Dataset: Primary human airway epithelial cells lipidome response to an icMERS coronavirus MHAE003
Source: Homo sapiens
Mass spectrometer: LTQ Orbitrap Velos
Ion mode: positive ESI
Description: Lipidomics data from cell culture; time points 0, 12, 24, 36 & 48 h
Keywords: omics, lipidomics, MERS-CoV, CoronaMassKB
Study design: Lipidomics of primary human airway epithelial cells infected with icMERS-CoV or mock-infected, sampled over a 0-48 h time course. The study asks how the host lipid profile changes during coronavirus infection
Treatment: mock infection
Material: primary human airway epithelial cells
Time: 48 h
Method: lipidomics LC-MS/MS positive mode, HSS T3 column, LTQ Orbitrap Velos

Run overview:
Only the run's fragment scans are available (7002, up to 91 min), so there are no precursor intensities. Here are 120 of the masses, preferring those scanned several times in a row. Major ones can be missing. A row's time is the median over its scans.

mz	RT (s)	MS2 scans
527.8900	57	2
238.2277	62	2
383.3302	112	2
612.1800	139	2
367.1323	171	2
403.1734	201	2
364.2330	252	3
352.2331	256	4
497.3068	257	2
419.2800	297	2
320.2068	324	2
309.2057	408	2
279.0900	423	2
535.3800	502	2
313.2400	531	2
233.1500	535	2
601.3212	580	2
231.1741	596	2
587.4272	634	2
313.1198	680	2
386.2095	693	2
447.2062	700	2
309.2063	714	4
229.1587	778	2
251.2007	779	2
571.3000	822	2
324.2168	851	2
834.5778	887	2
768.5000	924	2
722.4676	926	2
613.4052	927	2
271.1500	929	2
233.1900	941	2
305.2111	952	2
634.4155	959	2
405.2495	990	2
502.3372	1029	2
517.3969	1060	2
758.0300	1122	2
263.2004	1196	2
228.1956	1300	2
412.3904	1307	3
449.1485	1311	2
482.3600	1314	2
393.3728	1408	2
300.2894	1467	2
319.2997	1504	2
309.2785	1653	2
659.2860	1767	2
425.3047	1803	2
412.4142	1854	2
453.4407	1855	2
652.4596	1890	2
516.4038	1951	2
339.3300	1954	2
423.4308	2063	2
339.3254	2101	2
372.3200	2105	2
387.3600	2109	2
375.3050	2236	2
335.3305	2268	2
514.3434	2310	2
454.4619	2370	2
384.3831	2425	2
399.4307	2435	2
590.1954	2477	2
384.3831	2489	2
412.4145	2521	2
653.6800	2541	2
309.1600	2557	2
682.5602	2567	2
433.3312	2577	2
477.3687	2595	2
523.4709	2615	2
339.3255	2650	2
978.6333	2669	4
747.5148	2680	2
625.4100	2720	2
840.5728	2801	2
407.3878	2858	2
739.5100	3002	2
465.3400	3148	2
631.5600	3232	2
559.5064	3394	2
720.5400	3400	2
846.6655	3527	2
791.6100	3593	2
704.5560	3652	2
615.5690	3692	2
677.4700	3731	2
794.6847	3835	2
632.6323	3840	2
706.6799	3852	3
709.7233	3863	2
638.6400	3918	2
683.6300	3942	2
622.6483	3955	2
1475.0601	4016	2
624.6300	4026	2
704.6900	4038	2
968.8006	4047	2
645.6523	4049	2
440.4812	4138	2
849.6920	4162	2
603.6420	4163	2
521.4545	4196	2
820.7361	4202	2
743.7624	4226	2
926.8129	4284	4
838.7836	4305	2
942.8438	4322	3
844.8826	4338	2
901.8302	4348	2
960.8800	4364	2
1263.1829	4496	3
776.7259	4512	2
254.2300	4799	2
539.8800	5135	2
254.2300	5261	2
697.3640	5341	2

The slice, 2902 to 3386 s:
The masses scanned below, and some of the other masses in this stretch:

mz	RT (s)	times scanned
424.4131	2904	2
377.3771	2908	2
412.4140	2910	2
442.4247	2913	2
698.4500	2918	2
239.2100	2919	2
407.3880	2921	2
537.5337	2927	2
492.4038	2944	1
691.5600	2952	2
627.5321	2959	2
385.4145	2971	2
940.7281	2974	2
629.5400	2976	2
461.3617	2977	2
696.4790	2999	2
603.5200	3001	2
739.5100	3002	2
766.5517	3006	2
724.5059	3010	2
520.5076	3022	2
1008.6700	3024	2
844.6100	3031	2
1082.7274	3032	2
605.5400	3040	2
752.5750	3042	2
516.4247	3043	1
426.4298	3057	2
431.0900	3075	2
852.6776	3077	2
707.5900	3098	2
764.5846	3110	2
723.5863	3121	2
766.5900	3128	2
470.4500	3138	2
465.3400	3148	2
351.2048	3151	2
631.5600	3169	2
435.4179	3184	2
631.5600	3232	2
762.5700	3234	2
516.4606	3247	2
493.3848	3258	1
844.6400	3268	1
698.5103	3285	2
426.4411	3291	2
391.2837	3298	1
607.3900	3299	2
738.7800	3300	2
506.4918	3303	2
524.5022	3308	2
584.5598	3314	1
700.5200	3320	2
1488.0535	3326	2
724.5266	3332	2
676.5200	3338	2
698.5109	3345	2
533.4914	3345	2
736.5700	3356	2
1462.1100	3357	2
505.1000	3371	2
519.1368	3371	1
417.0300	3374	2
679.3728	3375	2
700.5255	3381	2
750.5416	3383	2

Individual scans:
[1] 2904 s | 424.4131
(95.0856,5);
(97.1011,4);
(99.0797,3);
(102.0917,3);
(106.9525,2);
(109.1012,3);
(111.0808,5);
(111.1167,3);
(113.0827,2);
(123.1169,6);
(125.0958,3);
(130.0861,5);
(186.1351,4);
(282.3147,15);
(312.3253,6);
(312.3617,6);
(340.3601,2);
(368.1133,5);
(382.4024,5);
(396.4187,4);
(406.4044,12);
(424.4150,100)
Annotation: Ion formula probably C27H54NO2+. A better scan would help confirm this.

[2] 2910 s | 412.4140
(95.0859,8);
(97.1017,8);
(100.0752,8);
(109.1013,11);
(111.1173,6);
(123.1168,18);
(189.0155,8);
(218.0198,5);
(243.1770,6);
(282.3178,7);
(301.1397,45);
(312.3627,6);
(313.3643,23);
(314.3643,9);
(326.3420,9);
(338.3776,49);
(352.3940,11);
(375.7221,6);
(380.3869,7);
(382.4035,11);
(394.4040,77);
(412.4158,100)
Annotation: Fragments: 394.4040 C26H52NO+, 338.3776 C23H48N+. C26H54NO2+; most likely C26H53NO2 as [M+H]+. No structure assigned.

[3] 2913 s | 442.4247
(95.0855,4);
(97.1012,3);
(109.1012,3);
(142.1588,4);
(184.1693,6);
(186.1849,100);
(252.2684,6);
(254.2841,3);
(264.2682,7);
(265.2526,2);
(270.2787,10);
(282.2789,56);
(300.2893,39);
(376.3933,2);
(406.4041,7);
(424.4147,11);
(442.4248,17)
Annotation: Peaks explained: 282.2789 C18H36NO+, 186.1849 C11H24NO+. Probably Cer 27:0;O2, C27H55NO3, as [M+H]+.

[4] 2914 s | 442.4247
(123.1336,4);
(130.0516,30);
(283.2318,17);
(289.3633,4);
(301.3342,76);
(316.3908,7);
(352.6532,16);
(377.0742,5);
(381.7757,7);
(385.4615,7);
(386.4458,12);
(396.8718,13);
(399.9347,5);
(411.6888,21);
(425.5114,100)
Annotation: Composition C27H56NO3+; not identified further. A better scan would help confirm this. Much of the strong signal is not assigned to this ion.

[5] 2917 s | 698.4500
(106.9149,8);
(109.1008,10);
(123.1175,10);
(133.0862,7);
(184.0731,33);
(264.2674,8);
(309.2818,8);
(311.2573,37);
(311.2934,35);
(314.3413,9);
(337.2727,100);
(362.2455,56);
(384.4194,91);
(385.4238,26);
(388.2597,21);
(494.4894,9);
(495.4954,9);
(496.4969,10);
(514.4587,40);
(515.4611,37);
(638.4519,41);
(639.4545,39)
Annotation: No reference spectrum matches. Formula: undetermined. Low-mass fragments fit 133.0862 C6H13O3+, 123.1175 C9H15+, 109.1008 C8H13+.

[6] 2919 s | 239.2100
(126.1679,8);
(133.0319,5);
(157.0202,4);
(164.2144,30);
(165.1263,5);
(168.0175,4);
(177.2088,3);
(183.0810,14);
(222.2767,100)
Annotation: Composition C14H27N2O+; not identified further. A better scan would help confirm this. Much of the strong signal is not assigned to this ion.

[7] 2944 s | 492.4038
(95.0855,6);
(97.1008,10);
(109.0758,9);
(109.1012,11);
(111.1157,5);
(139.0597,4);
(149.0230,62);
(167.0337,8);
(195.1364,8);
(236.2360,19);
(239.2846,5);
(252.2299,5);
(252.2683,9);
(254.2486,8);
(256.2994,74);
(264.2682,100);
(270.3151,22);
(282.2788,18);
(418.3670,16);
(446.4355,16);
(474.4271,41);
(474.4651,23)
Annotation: Ion formula probably C30H54NO4+. This spectrum alone may not be enough to confirm it.

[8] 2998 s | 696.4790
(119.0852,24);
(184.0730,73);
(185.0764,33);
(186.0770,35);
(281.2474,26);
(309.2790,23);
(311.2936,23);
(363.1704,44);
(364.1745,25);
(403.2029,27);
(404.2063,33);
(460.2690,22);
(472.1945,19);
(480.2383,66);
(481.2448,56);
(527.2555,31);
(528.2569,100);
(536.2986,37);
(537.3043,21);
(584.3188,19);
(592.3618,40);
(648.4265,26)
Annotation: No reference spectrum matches. Formula: undetermined. Low-mass fragments fit 119.0852 C9H11+.

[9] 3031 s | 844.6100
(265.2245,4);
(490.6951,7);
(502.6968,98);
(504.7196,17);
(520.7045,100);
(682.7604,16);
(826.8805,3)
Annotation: Composition C46H86NO12+; not identified further. A better scan would help confirm this. Much of the strong signal is not assigned to this ion.

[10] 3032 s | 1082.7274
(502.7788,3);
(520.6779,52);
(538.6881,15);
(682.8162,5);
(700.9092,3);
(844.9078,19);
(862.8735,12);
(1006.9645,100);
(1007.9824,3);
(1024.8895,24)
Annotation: Ion formula probably C54H104N3O18+. A better scan would help confirm this. Much of the strong signal is not assigned to this ion.

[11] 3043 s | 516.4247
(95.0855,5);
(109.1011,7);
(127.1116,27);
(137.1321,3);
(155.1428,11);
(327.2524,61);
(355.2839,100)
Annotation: C29H58NO6+; most likely C29H54O6 as [M+NH4]+. No structure assigned. Class: Glycerolipids.

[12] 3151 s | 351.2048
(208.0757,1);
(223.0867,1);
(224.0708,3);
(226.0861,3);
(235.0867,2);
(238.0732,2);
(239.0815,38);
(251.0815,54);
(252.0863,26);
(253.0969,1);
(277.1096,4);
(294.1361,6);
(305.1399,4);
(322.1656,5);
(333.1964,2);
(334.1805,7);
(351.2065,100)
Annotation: Peaks explained: 334.1805 C22H24NO2+, 333.1964 C22H25N2O+, 251.0815 C15H11N2O2+, 239.0815 C14H11N2O2+, 226.0861 C14H12NO2+, 224.0708 C14H10NO2+. Composition C22H27N2O2+; not identified further.

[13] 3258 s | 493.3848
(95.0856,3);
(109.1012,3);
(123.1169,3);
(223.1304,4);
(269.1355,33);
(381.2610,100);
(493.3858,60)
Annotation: Assigned ions: 381.2610 C20H38NaO5+, 269.1355 C12H22NaO5+. C28H54NaO5+; most likely C28H54O5 as [M+Na]+. No structure assigned.
Chance of each structure for C28H54O5 [M+Na]+:
dioctyl 2-(8-hydroxyoctyl)-2-methylpropanedioate, CCCCCCCCOC(=O)C(C)(CCCCCCCCO)C(=O)OCCCCCCCC: 0.05
2-ethylhexyl 6-[6-(2-ethylhexoxy)-6-oxohexoxy]hexanoate, CCCCC(CC)COC(=O)CCCCCOCCCCCC(=O)OCC(CC)CCCC: 0.05
something else: 0.90

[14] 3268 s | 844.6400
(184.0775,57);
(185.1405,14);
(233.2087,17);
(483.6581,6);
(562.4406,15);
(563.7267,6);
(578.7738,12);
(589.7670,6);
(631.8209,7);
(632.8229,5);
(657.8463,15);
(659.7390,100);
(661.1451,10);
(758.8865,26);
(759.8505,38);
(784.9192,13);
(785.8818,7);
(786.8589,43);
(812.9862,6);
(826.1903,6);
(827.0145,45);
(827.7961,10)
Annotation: Ion formula probably C47H91NO9P+. Much of the strong signal is not assigned to this ion.

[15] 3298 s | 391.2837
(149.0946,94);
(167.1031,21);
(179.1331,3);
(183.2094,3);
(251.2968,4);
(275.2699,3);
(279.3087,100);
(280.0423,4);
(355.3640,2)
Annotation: Ion formula probably C24H39O4+. Much of the strong signal is not assigned to this ion.

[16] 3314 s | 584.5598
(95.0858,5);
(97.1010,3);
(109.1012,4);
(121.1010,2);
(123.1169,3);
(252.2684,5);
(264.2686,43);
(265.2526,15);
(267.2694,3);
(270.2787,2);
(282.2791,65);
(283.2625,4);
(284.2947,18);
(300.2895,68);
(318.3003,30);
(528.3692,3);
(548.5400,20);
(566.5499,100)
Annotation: The precursor loses H2O (water) to 566.5499. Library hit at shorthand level: Cer 36:0;O3 | C36H73NO4 | [M+H]+. Class: ceramide.

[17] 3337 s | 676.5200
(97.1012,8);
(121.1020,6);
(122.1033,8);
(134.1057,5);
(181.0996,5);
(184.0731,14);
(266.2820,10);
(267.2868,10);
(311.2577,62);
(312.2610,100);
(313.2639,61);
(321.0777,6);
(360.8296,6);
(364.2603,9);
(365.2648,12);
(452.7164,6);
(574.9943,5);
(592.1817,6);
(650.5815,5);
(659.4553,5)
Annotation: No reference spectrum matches. Formula: undetermined. Low-mass fragments fit 121.1020 C9H13+, 97.1012 C7H13+.

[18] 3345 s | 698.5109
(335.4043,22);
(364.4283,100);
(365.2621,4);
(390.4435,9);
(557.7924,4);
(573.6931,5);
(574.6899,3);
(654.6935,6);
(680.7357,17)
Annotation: Composition C39H73NO7P+; not identified further. A better scan would help confirm this. Much of the strong signal is not assigned to this ion.

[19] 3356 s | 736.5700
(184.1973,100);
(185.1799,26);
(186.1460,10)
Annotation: Ion formula probably C43H78NO8+. A better scan would help confirm this. Much of the strong signal is not assigned to this ion.

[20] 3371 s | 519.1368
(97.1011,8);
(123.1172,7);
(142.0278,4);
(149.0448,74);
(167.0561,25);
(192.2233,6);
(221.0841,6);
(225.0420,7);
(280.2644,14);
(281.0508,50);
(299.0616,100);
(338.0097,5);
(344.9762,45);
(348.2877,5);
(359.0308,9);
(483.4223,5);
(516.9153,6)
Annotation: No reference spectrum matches. Formula: undetermined. Low-mass fragments fit 123.1172 C9H15+, 97.1011 C7H13+.

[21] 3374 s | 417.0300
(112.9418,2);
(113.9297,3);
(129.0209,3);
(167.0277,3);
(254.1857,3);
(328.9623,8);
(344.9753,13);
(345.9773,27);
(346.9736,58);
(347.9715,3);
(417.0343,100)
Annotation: Reads as inorganic or metal-containing ion.

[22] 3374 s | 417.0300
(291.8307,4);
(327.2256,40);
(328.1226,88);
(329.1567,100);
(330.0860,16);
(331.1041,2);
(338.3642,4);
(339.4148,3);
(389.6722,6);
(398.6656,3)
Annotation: Reads as inorganic or metal-containing ion. A better scan would help confirm this.

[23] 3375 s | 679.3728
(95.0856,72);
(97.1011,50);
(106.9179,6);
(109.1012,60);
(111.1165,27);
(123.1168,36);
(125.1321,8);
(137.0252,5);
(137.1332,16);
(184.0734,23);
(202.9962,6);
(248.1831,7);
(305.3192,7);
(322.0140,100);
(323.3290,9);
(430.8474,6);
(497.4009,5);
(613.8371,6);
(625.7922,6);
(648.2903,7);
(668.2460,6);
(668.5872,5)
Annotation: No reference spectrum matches. Formula: undetermined. Low-mass fragments fit 123.1168 C9H15+, 111.1165 C8H15+, 109.1012 C8H13+, 97.1011 C7H13+, 95.0856 C7H11+.

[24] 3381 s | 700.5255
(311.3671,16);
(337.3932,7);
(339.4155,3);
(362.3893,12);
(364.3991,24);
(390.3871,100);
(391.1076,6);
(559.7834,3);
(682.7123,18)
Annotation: A weak lead: PE 34:1, C39H76NO8P, [M+H-H2O]+. A better scan would help confirm this.

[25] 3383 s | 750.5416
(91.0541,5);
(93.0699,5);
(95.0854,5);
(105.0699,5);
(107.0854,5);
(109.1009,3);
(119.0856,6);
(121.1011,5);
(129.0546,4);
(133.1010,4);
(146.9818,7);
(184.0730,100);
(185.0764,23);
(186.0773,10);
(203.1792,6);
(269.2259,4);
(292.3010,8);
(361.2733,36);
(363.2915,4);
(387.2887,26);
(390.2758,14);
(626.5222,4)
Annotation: Assigned ions: 387.2887 C25H39O3+, 361.2733 C23H37O3+, 184.0730 C5H15NO4P+. Composition C43H77NO7P+; not identified further. Class: Glycerophospholipids.

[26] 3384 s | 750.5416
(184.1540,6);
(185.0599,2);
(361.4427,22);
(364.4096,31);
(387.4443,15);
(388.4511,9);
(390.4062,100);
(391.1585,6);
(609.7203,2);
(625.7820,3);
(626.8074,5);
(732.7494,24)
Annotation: Composition C43H77NO7P+; not identified further. A better scan would help confirm this.

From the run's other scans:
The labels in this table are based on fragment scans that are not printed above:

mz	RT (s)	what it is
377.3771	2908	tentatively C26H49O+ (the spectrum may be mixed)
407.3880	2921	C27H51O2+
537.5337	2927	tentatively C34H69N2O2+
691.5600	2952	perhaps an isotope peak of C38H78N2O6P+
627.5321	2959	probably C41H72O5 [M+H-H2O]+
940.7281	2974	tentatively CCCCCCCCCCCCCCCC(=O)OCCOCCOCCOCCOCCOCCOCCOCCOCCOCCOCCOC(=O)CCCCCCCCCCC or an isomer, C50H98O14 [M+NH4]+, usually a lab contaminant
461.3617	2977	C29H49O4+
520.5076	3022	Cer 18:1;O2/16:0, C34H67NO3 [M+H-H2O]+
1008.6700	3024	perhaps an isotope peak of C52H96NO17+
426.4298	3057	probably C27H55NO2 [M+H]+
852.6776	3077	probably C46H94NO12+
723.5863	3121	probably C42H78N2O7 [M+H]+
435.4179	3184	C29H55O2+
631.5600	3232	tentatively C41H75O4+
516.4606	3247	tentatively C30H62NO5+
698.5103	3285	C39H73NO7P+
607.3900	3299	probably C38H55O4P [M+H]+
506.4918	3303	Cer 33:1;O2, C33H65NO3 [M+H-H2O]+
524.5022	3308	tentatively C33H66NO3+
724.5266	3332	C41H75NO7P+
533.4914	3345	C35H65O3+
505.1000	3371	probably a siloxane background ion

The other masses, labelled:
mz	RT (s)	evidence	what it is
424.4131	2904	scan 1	tentatively C27H54NO2+
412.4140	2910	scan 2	probably C26H53NO2 [M+H]+
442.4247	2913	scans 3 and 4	likely Cer 27:0;O2, C27H55NO3 [M+H]+
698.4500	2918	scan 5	unlabelled
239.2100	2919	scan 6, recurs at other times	probably C14H27N2O+ (the spectrum may be mixed) (perhaps background, or a peak's tail)
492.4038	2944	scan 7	tentatively C30H54NO4+
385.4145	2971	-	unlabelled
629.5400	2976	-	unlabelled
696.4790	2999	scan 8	unlabelled
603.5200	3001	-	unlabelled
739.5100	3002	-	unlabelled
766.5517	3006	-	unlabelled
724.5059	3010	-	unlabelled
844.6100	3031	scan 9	probably C46H86NO12+ (the spectrum may be mixed)
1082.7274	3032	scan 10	tentatively C54H104N3O18+ (the spectrum may be mixed)
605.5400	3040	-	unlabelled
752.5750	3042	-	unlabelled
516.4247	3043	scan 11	probably C29H54O6 [M+NH4]+
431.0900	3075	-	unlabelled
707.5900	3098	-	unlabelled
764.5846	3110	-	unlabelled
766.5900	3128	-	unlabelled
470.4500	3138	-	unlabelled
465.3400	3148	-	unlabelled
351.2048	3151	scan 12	C22H27N2O2+
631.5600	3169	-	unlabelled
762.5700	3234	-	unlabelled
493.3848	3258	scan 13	probably C28H54O5 [M+Na]+
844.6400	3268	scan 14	tentatively C47H91NO9P+ (the spectrum may be mixed)
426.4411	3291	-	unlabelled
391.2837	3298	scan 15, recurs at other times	tentatively C24H39O4+ (the spectrum may be mixed) (perhaps background, or a peak's tail)
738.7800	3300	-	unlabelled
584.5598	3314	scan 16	putatively Cer 36:0;O3, C36H73NO4 [M+H]+
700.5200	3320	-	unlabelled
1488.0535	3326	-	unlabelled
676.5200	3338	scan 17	unlabelled
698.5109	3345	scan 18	probably C39H73NO7P+ (the spectrum may be mixed)
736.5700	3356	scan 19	tentatively C43H78NO8+ (the spectrum may be mixed)
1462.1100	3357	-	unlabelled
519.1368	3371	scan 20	unlabelled
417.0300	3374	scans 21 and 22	probably an inorganic or metal-containing ion
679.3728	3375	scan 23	unlabelled
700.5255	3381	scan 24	tentatively PE 34:1, C39H76NO8P [M+H-H2O]+
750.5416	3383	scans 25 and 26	C43H77NO7P+